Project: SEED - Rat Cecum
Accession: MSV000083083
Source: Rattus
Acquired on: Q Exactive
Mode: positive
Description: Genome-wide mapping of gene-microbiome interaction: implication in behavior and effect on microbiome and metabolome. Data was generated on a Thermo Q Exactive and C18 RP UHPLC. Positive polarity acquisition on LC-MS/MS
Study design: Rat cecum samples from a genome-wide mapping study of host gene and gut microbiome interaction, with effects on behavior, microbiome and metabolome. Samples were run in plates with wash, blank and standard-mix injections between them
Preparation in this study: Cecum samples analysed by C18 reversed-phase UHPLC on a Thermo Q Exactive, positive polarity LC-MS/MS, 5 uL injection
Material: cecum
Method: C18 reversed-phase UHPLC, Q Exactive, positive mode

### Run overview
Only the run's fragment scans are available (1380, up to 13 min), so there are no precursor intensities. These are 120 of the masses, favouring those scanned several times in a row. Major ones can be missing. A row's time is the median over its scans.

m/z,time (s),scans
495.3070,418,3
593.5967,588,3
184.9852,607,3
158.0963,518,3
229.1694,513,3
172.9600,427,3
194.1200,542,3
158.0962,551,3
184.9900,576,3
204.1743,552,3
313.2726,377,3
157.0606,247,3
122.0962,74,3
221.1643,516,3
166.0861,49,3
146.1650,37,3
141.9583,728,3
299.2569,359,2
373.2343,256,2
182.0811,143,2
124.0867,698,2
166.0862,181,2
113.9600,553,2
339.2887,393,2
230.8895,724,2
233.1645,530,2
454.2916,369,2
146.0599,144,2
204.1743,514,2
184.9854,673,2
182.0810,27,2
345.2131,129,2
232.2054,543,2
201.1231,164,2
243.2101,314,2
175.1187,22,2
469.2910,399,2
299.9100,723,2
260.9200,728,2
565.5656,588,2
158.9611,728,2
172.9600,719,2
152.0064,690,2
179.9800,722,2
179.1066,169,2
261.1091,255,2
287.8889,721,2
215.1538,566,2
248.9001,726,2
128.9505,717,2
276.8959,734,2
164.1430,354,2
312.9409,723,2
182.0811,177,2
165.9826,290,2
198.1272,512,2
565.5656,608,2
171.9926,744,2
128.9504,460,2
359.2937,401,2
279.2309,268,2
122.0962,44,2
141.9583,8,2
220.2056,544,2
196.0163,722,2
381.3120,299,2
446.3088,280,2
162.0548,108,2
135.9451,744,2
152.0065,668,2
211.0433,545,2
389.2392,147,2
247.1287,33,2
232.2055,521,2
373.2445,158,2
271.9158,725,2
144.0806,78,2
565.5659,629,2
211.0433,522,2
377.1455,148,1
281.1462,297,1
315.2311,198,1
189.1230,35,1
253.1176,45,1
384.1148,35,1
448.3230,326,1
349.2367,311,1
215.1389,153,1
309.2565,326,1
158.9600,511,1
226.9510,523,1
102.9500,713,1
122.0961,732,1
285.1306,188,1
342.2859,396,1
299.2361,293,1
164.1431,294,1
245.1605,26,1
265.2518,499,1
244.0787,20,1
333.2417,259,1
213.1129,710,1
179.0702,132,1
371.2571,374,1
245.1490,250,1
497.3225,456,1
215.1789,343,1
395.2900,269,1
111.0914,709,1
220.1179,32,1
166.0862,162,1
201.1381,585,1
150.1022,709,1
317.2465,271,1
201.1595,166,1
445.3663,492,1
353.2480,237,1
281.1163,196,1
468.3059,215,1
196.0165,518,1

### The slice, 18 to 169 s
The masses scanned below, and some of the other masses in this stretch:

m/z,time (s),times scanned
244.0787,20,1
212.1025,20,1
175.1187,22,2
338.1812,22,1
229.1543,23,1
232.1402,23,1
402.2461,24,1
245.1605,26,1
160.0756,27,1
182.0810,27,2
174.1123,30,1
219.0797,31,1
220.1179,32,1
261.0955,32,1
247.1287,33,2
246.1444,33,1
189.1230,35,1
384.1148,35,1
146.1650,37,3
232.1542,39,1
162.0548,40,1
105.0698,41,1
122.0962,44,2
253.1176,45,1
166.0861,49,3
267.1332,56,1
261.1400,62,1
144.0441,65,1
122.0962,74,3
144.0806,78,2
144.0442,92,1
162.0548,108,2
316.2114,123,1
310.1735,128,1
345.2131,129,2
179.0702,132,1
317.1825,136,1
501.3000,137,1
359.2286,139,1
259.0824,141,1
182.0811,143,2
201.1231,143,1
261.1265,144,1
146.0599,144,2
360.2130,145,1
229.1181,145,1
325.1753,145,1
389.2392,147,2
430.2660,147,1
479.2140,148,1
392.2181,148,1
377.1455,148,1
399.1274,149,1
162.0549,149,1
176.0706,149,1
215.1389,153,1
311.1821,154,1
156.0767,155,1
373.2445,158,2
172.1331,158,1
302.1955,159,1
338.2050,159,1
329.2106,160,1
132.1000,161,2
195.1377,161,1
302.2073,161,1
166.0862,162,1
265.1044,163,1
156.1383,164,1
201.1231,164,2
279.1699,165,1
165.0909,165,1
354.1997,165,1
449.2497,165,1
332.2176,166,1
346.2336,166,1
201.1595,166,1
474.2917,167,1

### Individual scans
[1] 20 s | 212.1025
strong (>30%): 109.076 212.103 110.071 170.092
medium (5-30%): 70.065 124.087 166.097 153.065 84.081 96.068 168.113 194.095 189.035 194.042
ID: [M+H]+ of C9H13N3O3; best candidate, uncertain: N-Acetyl-3-methylhistidine, CC(=O)NC(Cc1cncn1C)C(=O)O. Estimated probability 0.67. Class: Carboxylic acids and derivatives.
Annotated peaks: 70.065: C4H8N+ loss of C5H6N2O3 | 84.081: C5H10N+ loss of C4H4N2O3 | 109.076: C6H9N2+ loss of C3H5NO3 | 110.071: C5H8N3+ loss of C4H6O3 | 124.087: C6H10N3+ loss of C3H4O3 | 153.065: C7H9N2O2+ loss of C2H5NO | 166.097: C8H12N3O+ loss of CH2O2 | 168.113: C8H14N3O+ loss of CO2 | 170.092: C7H12N3O2+ loss of C2H2O | 212.103: C9H14N3O3+ precursor
Candidates for C9H13N3O3 [M+H]+, with the chance of each: N-Acetyl-3-methylhistidine, CC(=O)NC(Cc1cncn1C)C(=O)O: 0.67 | N-Acetyl-1-methyl-histidine, CC(=O)NC(Cc1cn(C)cn1)C(=O)O: 0.07 | not listed: 0.26

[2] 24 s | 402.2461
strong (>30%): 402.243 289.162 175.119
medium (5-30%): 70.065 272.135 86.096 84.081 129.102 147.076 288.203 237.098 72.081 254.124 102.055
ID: Ion formula probably C16H32N7O5+. Estimated probability 0.71.
Annotated peaks: 70.065: C4H8N+ | 72.081: C4H10N+ | 84.081: C5H10N+ | 86.096: C5H12N+ | 102.055: C4H8NO2+ | 129.102: C6H13N2O+ | 147.076: C5H11N2O3+ | 175.119: C6H15N4O2+ | 237.098: C12H15NO4+• | 254.124: C10H16N5O3+ loss of C6H16N2O2 | 272.135: C10H18N5O4+ loss of C6H14N2O | 288.203: C12H26N5O3+ loss of C4H6N2O2 | 289.162: C10H21N6O4+ loss of C6H11NO | 402.243: C16H32N7O5+ precursor

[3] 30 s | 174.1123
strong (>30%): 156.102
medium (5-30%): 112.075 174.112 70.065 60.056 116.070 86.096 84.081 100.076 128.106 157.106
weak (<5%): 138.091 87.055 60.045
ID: Ion C8H16NO3+, likely [M+H]+ of C8H15NO3; structure open. Estimated probability 0.97.
Annotated peaks: 60.045: C2H6NO+ loss of C6H10O2 | 70.065: C4H8N+ loss of C4H8O3 | 84.081: C5H10N+ loss of C3H6O3 | 86.096: C5H12N+ loss of C3H4O3 | 100.076: C5H10NO+ loss of C3H6O2 | 112.075: C6H10NO+ loss of C2H6O2 | 116.070: C5H10NO2+ loss of C3H6O | 128.106: C7H14NO+ loss of CH2O2 | 138.091: C8H12NO+ loss of 2 H2O | 156.102: C8H14NO2+ loss of H2O | 174.112: C8H16NO3+ precursor

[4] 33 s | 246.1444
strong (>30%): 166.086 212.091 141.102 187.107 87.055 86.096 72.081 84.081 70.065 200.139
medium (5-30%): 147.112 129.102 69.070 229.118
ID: Ion C10H20N3O4+, likely [M+H]+ of C10H19N3O4; structure open. Estimated probability 0.97. Class: Carboxylic acids and derivatives.
Annotated peaks: 69.070: C5H9+ loss of C5H11N3O4 | 70.065: C4H8N+ loss of C6H12N2O4 | 72.081: C4H10N+ loss of C6H10N2O4 | 84.081: C5H10N+ loss of C5H10N2O4 | 86.096: C5H12N+ loss of C5H8N2O4 | 87.055: C3H7N2O+ loss of C7H13NO3 | 129.102: C6H13N2O+ loss of C4H7NO3 | 141.102: C7H13N2O+ loss of C3H7NO3 | 147.112: C6H15N2O2+ loss of C4H5NO2 | 166.086: C9H12NO2+ | 187.107: C8H15N2O3+ loss of C2H5NO | 200.139: C9H18N3O2+ loss of CH2O2 | 229.118: C10H17N2O4+ loss of NH3
Candidates for C10H19N3O4 [M+H]+, with the chance of each: Asparaginyl-Isoleucine, CCC(C)C(NC(=O)C(N)CC(N)=O)C(=O)O: 0.11 | Asn-Leu, CC(C)CC(NC(=O)C(N)CC(N)=O)C(=O)O: 0.05 | not listed: 0.84

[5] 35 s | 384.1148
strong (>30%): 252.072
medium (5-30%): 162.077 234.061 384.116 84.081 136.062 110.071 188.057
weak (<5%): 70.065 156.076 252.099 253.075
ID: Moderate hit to S-N6-succinyladenosine, O=C(O)CC(Nc1ncnc2c1ncn2C1OC(CO)C(O)C1O)C(=O)O; C14H17N5O8 as [M+H]+. The formula is firmer than the structure.
Annotated peaks: 136.062: C5H6N5+ | 162.077: C7H8N5+ | 188.057: C8H6N5O+ loss of C6H12O7 | 234.061: C9H8N5O3+ loss of C5H10O5 | 252.072: C9H10N5O4+ loss of C5H8O4 | 384.116: C14H18N5O8+ precursor

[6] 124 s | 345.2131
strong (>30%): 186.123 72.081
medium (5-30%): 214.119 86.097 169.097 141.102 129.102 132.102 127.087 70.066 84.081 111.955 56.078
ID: Ion C15H29N4O5+, likely [M+H]+ of C15H28N4O5; structure open. Estimated probability 0.96.
Annotated peaks: 70.066: C4H8N+ | 72.081: C4H10N+ | 84.081: C5H10N+ | 86.097: C5H12N+ | 127.087: C6H11N2O+ | 129.102: C6H13N2O+ | 132.102: C6H14NO2+ | 141.102: C7H13N2O+ | 169.097: C8H13N2O2+ loss of C7H16N2O3 | 186.123: C8H16N3O2+ loss of C7H13NO3 | 214.119: C9H16N3O3+ loss of C6H13NO2
Candidates for C15H28N4O5 [M+H]+, with the chance of each: Asn-Val-Ile, CCC(C)C(NC(=O)C(NC(=O)C(N)CC(N)=O)C(C)C)C(=O)O: 0.11 | Asn-Val-Leu, CC(C)CC(NC(=O)C(NC(=O)C(N)CC(N)=O)C(C)C)C(=O)O: 0.05 | not listed: 0.84

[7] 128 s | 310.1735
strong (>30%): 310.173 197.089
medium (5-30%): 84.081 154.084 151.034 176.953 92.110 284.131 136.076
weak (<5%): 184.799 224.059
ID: Ion C13H25N3NaO4+, likely [M+Na]+ of C13H25N3O4; structure open. Estimated probability 0.94.
Annotated peaks: 84.081: C5H10N+ | 136.076: C8H10NO+ | 154.084: C6H13NNaO2+ loss of C7H12N2O2 | 197.089: C7H14N2NaO3+ loss of C6H11NO | 310.173: C13H25N3NaO4+ precursor

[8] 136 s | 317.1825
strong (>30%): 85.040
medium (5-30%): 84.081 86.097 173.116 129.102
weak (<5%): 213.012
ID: Fragments with one fitting formula: 129.102 C6H13N2O+, 86.097 C5H12N+, 85.040 C3H5N2O+, 84.081 C5H10N+. Commonly read as 86.097 (leucine or isoleucine immonium), 84.081 (lysine or pipecolate immonium), though other structures fit. No confident formula. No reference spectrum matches.

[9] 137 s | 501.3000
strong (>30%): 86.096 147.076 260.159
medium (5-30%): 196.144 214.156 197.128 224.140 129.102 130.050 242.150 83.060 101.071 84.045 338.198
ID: Ion C22H41N6O7+, likely [M+H]+ of C22H40N6O7; structure open. Estimated probability 0.96.
Annotated peaks: 83.060: C4H7N2+ | 84.045: C4H6NO+ | 86.096: C5H12N+ | 101.071: C4H9N2O+ | 129.102: C6H13N2O+ | 130.050: C5H8NO3+ | 147.076: C5H11N2O3+ | 196.144: C10H18N3O+ | 197.128: C10H17N2O2+ | 224.140: C13H20O3+• | 242.150: C11H20N3O3+ | 260.159: C11H22N3O4+
Candidates for C22H40N6O7 [M+H]+, with the chance of each: CC(C)CC(NC(=O)C(N)CCC(N)=O)C(=O)NC(CC(C)C)C(=O)NC(CCC(N)=O)C(=O)O (in silico): 0.11 | CCC(C)C(NC(=O)C(N)CCC(N)=O)C(=O)NC(CC(C)C)C(=O)NC(CCC(N)=O)C(=O)O (in silico): 0.04 | not listed: 0.85

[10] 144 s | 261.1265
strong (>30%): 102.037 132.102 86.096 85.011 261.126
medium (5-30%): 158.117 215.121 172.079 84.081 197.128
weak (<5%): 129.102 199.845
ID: Ion C11H21N2O3S+, likely [M+H]+ of C11H20N2O3S; structure open. Estimated probability 0.99.
Annotated peaks: 84.081: C5H10N+ loss of C6H11NO3S | 85.011: C4H5S+ loss of C7H16N2O3 | 86.096: C5H12N+ loss of C6H9NO3S | 102.037: C4H8NS+ loss of C7H13NO3 | 132.102: C6H14NO2+ loss of C5H7NOS | 158.117: C8H16NO2+ loss of C3H5NOS | 172.079: C8H14NOS+ loss of C3H7NO2 | 197.128: C10H17N2O2+ loss of CH4OS | 215.121: C10H19N2OS+ loss of CH2O2 | 261.126: C11H21N2O3S+ precursor

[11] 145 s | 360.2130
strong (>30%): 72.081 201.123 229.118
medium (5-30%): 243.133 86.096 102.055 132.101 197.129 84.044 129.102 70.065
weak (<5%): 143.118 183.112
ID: Ion C16H30N3O6+, likely [M+H]+ of C16H29N3O6; structure open. Estimated probability 0.99.
Annotated peaks: 70.065: C4H8N+ | 72.081: C4H10N+ | 84.044: C4H6NO+ | 86.096: C5H12N+ | 102.055: C4H8NO2+ | 129.102: C6H13N2O+ | 132.101: C6H14NO2+ | 197.129: C10H17N2O2+ loss of C6H13NO4 | 201.123: C9H17N2O3+ loss of C7H13NO3 | 229.118: C10H17N2O4+ loss of C6H13NO2 | 243.133: C11H19N2O4+ loss of C5H11NO2

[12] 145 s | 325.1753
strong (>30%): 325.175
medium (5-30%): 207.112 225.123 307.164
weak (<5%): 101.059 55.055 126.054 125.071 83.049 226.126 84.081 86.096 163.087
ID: Ion formula probably C16H25N2O5+. Estimated probability 0.80.
Annotated peaks: 55.055: C4H7+ | 83.049: C5H7O+ | 84.081: C5H10N+ | 86.096: C5H12N+ | 101.059: C5H9O2+ | 125.071: C6H9N2O+ | 126.054: C6H8NO2+ loss of C10H17NO3 | 163.087: C9H11N2O+ loss of C7H14O4 | 207.112: C11H15N2O2+ loss of C5H10O3 | 225.123: C11H17N2O3+ loss of C5H8O2 | 307.164: C16H23N2O4+ loss of H2O | 325.175: C16H25N2O5+ precursor

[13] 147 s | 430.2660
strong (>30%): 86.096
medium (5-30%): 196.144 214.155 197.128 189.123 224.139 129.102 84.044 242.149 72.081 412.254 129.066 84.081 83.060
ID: Ion C19H36N5O6+, likely [M+H]+ of C19H35N5O6; structure open. Estimated probability 0.90. Class: Polypeptides.
Annotated peaks: 72.081: C4H10N+ | 83.060: C4H7N2+ | 84.044: C4H6NO+ | 84.081: C5H10N+ | 86.096: C5H12N+ | 129.066: C5H9N2O2+ | 129.102: C6H13N2O+ | 189.123: C8H17N2O3+ | 196.144: C10H18N3O+ | 197.128: C10H17N2O2+ | 214.155: C10H20N3O2+ | 224.139: C11H18N3O2+ | 242.149: C11H20N3O3+ loss of C8H16N2O3 | 412.254: C19H34N5O5+ loss of H2O
Candidates for C19H35N5O6 [M+H]+, with the chance of each: CC(C)CC(NC(=O)C(N)CCC(N)=O)C(=O)NC(CC(C)C)C(=O)NCC(=O)O: 0.17 | not listed: 0.83

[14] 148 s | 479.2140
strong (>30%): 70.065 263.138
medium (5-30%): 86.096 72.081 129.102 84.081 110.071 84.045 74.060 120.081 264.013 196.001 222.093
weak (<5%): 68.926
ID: Fragments with one fitting formula: 129.102 C6H13N2O+, 110.071 C5H8N3+, 86.096 C5H12N+, 84.081 C5H10N+, 84.045 C4H6NO+, 74.060 C3H8NO+, 72.081 C4H10N+, 70.065 C4H8N+. Commonly read as 86.096 (leucine or isoleucine immonium), 70.065 (proline immonium), though other structures fit. No confident formula. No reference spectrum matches.

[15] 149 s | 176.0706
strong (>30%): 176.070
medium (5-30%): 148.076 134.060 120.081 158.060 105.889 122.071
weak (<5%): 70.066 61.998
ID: Ion C10H10NO2+, likely [M+H]+ of C10H9NO2; structure open. Estimated probability 0.94.
Annotated peaks: 120.081: C8H10N+ loss of C2O2 | 134.060: C8H8NO+ loss of C2H2O | 148.076: C9H10NO+ loss of CO | 158.060: C10H8NO+ loss of H2O | 176.070: C10H10NO2+ precursor
Candidates for C10H9NO2 [M+H]+, with the chance of each: 1-phenylpyrrolidine-2,5-dione, O=C1CCC(=O)N1c1ccccc1: 0.28 | 6,9b-dihydro-5aH-[1,3]oxazolo[2,3-a]isoindol-5-one, O=C1C2CC=CC=C2C2OC=CN12: 0.03 | not listed: 0.69

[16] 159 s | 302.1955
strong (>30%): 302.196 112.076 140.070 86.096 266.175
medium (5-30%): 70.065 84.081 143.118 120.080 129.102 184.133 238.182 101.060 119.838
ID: Ion C15H28NO5+, likely [M+H]+ of C15H27NO5; structure open. Estimated probability 0.85.
Annotated peaks: 70.065: C4H8N+ | 84.081: C5H10N+ | 86.096: C5H12N+ | 101.060: C5H9O2+ | 112.076: C6H10NO+ loss of C9H18O4 | 120.080: C8H10N+ | 140.070: C7H10NO2+ loss of C8H18O3 | 184.133: C10H18NO2+ loss of C5H10O3 | 266.175: C15H24NO3+ loss of 2 H2O | 302.196: C15H28NO5+ precursor

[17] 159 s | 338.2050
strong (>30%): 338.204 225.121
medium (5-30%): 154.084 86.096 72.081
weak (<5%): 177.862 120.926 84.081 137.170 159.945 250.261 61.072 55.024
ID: Ion formula probably C15H29N3NaO4+. Estimated probability 0.69.
Annotated peaks: 72.081: C4H10N+ | 84.081: C5H10N+ | 86.096: C5H12N+ | 154.084: C6H13NNaO2+ loss of C9H16N2O2 | 225.121: C9H18N2NaO3+ loss of C6H11NO | 338.204: C15H29N3NaO4+ precursor

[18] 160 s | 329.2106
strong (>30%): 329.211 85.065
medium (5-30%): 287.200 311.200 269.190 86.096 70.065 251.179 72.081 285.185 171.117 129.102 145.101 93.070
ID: Losses from the precursor: H2O to 311.200, C2H2O to 287.200, C2H4O2 to 269.190. Fragments with one fitting formula: 171.117 C13H15+, 145.101 C11H13+, 129.102 C6H13N2O+, 93.070 C7H9+, 86.096 C5H12N+, 85.065 C5H9O+, 72.081 C4H10N+, 70.065 C4H8N+. Commonly read as 86.096 (leucine or isoleucine immonium), 70.065 (proline immonium), though other structures fit. No confident formula. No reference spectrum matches.

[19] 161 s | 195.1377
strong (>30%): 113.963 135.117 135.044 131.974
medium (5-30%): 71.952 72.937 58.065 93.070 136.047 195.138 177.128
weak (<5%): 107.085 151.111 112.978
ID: Ion C12H19O2+, likely [M+H]+ of C12H18O2; structure open. Much of the strong signal is not assigned to this ion.

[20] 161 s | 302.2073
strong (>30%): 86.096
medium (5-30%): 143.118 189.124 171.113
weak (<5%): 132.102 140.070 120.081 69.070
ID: Ion C14H28N3O4+, likely [M+H]+ of C14H27N3O4; structure open. Estimated probability 0.99.
Annotated peaks: 86.096: C5H12N+ | 132.102: C6H14NO2+ loss of C8H14N2O2 | 143.118: C7H15N2O+ loss of C7H13NO3 | 171.113: C8H15N2O2+ loss of C6H13NO2 | 189.124: C8H17N2O3+ loss of C6H11NO

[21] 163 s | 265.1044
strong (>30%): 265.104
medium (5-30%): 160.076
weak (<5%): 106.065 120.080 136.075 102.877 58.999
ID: Fragments with one fitting formula: 136.075 C8H10NO+, 120.080 C8H10N+, 106.065 C7H8N+. No confident formula. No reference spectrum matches.

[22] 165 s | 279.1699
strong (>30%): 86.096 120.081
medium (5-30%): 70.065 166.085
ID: [M+H]+ of C15H22N2O3; a weak lead is H-Leu-Phe-OH, CC(C)CC(N)C(=O)NC(Cc1ccccc1)C(=O)O or something close to it. Estimated probability 0.52.
Annotated peaks: 70.065: C4H8N+ | 86.096: C5H12N+ loss of C10H11NO3 | 120.081: C8H10N+ loss of C7H13NO3 | 166.085: C9H12NO2+ loss of C6H11NO

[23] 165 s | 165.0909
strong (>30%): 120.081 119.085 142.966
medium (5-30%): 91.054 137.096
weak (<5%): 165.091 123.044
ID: Losses from the precursor: CO to 137.096, CH2O2 to 119.085. Fragments with one fitting formula: 137.096 C9H13O+, 120.081 C8H10N+, 119.085 C9H11+, 91.054 C7H7+. Commonly read as 120.081 (phenylalanine immonium), 91.054 (benzyl or tropylium), though other structures fit. No confident formula. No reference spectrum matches.

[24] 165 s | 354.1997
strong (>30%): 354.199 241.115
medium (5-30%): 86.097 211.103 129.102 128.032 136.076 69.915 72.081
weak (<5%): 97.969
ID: Ion C15H29N3NaO5+, likely [M+Na]+ of C15H29N3O5; structure open. This ion alone may not settle the call. Estimated probability 0.88.
Annotated peaks: 72.081: C4H10N+ | 86.097: C5H12N+ | 128.032: C3H7NNaO3+ | 129.102: C6H13N2O+ | 136.076: C8H10NO+ | 241.115: C9H18N2NaO4+ loss of C6H11NO | 354.199: C15H29N3NaO5+ precursor

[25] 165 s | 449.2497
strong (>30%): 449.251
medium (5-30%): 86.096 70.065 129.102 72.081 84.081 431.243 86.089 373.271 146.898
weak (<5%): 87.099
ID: Fragments with one fitting formula: 129.102 C6H13N2O+, 86.096 C5H12N+, 84.081 C5H10N+, 72.081 C4H10N+, 70.065 C4H8N+. Commonly read as 86.096 (leucine or isoleucine immonium), 84.081 (lysine or pipecolate immonium), 70.065 (proline immonium), though other structures fit. Ranked ion formulas (unconfirmed): C21H33N6O5+, score 0.16. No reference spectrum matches.

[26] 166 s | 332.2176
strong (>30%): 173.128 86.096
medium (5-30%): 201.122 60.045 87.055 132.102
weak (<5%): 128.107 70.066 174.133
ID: Elutes with scan 24, and together they fit one molecule, C15H29N3O5, as [M+Na]+ there and [M+H]+ here. The ion is then C15H30N3O5+.
Annotated peaks: 60.045: C2H6NO+ | 86.096: C5H12N+ | 87.055: C3H7N2O+ | 132.102: C6H14NO2+ | 173.128: C8H17N2O2+ loss of C7H13NO3 | 201.122: C9H17N2O3+ loss of C6H13NO2
Candidates for C15H29N3O5 [M+H]+, with the chance of each: Ser-Ile-Ile, CCC(C)C(NC(=O)C(NC(=O)C(N)CO)C(C)CC)C(=O)O: 0.16 | Ser-Ile-Leu, CCC(C)C(NC(=O)C(N)CO)C(=O)NC(CC(C)C)C(=O)O: 0.10 | Ser-Leu-Leu, CC(C)CC(NC(=O)C(CC(C)C)NC(=O)C(N)CO)C(=O)O: 0.04 | Ser-Leu-Ile, CCC(C)C(NC(=O)C(CC(C)C)NC(=O)C(N)CO)C(=O)O: 0.04 | not listed: 0.66

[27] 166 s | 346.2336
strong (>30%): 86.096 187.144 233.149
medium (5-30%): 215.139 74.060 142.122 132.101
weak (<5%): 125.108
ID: Ion C16H32N3O5+, likely [M+H]+ of C16H31N3O5; structure open. Estimated probability 0.98.
Annotated peaks: 74.060: C3H8NO+ | 86.096: C5H12N+ | 132.101: C6H14NO2+ | 142.122: C8H16NO+ | 187.144: C9H19N2O2+ loss of C7H13NO3 | 215.139: C10H19N2O3+ loss of C6H13NO2 | 233.149: C10H21N2O4+ loss of C6H11NO
Candidates for C16H31N3O5 [M+H]+, with the chance of each: Thr-Ile-Ile, CCC(C)C(NC(=O)C(NC(=O)C(N)C(C)O)C(C)CC)C(=O)O: 0.13 | Thr-Ile-Leu, CCC(C)C(NC(=O)C(N)C(C)O)C(=O)NC(CC(C)C)C(=O)O: 0.07 | Thr-Leu-Ile, CCC(C)C(NC(=O)C(CC(C)C)NC(=O)C(N)C(C)O)C(=O)O: 0.05 | not listed: 0.75

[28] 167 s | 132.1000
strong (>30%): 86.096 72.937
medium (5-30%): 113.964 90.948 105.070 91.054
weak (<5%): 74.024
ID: Ion C6H14NO2+, likely [M+H]+ of C6H13NO2; structure open.

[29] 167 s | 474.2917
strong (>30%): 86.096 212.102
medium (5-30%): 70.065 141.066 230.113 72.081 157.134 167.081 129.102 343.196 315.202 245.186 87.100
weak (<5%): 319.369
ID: Ion C21H40N5O7+, likely [M+H]+ of C21H39N5O7; structure open. Estimated probability 0.92.
Annotated peaks: 70.065: C4H8N+ | 72.081: C4H10N+ | 86.096: C5H12N+ | 129.102: C6H13N2O+ | 141.066: C6H9N2O2+ | 157.134: C8H17N2O+ | 167.081: C8H11N2O2+ | 212.102: C9H14N3O3+ | 230.113: C9H16N3O4+ | 245.186: C12H25N2O3+ | 315.202: C14H27N4O4+ loss of C7H13NO3 | 343.196: C15H27N4O5+ loss of C6H13NO2

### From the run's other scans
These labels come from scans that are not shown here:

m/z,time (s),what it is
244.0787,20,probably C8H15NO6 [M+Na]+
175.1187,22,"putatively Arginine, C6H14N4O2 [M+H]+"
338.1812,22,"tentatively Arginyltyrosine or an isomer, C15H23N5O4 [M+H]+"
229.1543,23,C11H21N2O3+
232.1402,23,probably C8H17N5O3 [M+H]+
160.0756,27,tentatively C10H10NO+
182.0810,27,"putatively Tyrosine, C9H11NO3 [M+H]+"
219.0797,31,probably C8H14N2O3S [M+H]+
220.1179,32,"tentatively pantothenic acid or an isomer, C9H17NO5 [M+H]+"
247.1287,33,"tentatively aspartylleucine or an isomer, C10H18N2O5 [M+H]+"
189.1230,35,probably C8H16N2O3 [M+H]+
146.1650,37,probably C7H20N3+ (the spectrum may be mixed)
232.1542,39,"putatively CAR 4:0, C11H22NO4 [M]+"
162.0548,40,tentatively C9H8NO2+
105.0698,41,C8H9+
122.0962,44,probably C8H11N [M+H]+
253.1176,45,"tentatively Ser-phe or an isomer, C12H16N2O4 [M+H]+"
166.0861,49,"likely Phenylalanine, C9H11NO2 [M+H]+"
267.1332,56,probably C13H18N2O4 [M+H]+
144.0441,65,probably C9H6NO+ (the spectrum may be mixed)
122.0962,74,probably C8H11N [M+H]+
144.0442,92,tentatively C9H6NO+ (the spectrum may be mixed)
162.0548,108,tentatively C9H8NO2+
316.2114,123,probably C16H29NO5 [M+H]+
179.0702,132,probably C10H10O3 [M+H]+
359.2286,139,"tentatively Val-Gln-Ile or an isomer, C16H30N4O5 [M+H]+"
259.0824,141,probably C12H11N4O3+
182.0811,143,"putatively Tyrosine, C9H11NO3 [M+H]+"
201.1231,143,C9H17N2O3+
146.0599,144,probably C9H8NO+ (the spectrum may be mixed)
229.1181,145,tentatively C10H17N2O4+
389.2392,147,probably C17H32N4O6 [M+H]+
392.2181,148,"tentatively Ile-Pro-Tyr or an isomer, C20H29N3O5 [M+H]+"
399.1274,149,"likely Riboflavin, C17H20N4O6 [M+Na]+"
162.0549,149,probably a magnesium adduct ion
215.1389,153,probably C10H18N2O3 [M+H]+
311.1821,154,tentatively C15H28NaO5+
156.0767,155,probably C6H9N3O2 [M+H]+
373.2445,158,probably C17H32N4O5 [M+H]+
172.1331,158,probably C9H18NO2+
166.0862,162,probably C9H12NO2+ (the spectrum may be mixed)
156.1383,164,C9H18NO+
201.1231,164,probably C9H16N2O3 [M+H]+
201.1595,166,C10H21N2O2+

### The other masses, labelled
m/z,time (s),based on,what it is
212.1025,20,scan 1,"tentatively N-Acetyl-3-methylhistidine, C9H13N3O3 [M+H]+"
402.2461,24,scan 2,tentatively C16H32N7O5+
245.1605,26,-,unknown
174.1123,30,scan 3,probably C8H15NO3 [M+H]+
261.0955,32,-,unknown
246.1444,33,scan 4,probably C10H19N3O4 [M+H]+
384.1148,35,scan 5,"tentatively S-N6-succinyladenosine or an isomer, C14H17N5O8 [M+H]+"
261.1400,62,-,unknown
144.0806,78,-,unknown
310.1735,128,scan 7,probably C13H25N3O4 [M+Na]+
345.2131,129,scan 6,probably C15H28N4O5 [M+H]+
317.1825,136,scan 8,unknown
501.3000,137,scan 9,probably C22H40N6O7 [M+H]+
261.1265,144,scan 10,probably C11H20N2O3S [M+H]+
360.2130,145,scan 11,probably C16H29N3O6 [M+H]+
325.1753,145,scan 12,tentatively C16H25N2O5+
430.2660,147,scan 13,probably C19H35N5O6 [M+H]+
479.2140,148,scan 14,unknown
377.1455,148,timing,probably [M+H]+ of the molecule that gives 399.1274 (likely Riboflavin)
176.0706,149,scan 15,probably C10H9NO2 [M+H]+
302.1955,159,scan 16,probably C15H27NO5 [M+H]+
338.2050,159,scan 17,tentatively C15H29N3NaO4+
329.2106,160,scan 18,unknown
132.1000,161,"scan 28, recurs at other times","probably C6H13NO2 [M+H]+ (perhaps background, or a peak's tail)"
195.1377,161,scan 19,probably C12H18O2 [M+H]+ (the spectrum may be mixed)
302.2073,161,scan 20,probably C14H27N3O4 [M+H]+
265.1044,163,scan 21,unknown
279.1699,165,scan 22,"tentatively H-Leu-Phe-OH or an isomer, C15H22N2O3 [M+H]+"
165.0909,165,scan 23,unknown
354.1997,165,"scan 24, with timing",probably [M+Na]+ of the molecule that gives 332.2176 (C15H29N3O5)
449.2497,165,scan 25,unknown
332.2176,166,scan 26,probably C15H29N3O5 [M+H]+
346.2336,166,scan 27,probably C16H31N3O5 [M+H]+
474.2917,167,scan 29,probably C21H39N5O7 [M+H]+

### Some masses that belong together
- At 149 s, 2 masses probably come from one molecule, likely Riboflavin (C17H20N4O6): 399.1274 [M+Na]+ and 377.1455 [M+H]+.
- At 166 s, 2 masses probably come from one molecule, C15H29N3O5: 332.2176 [M+H]+ and 354.1997 [M+Na]+.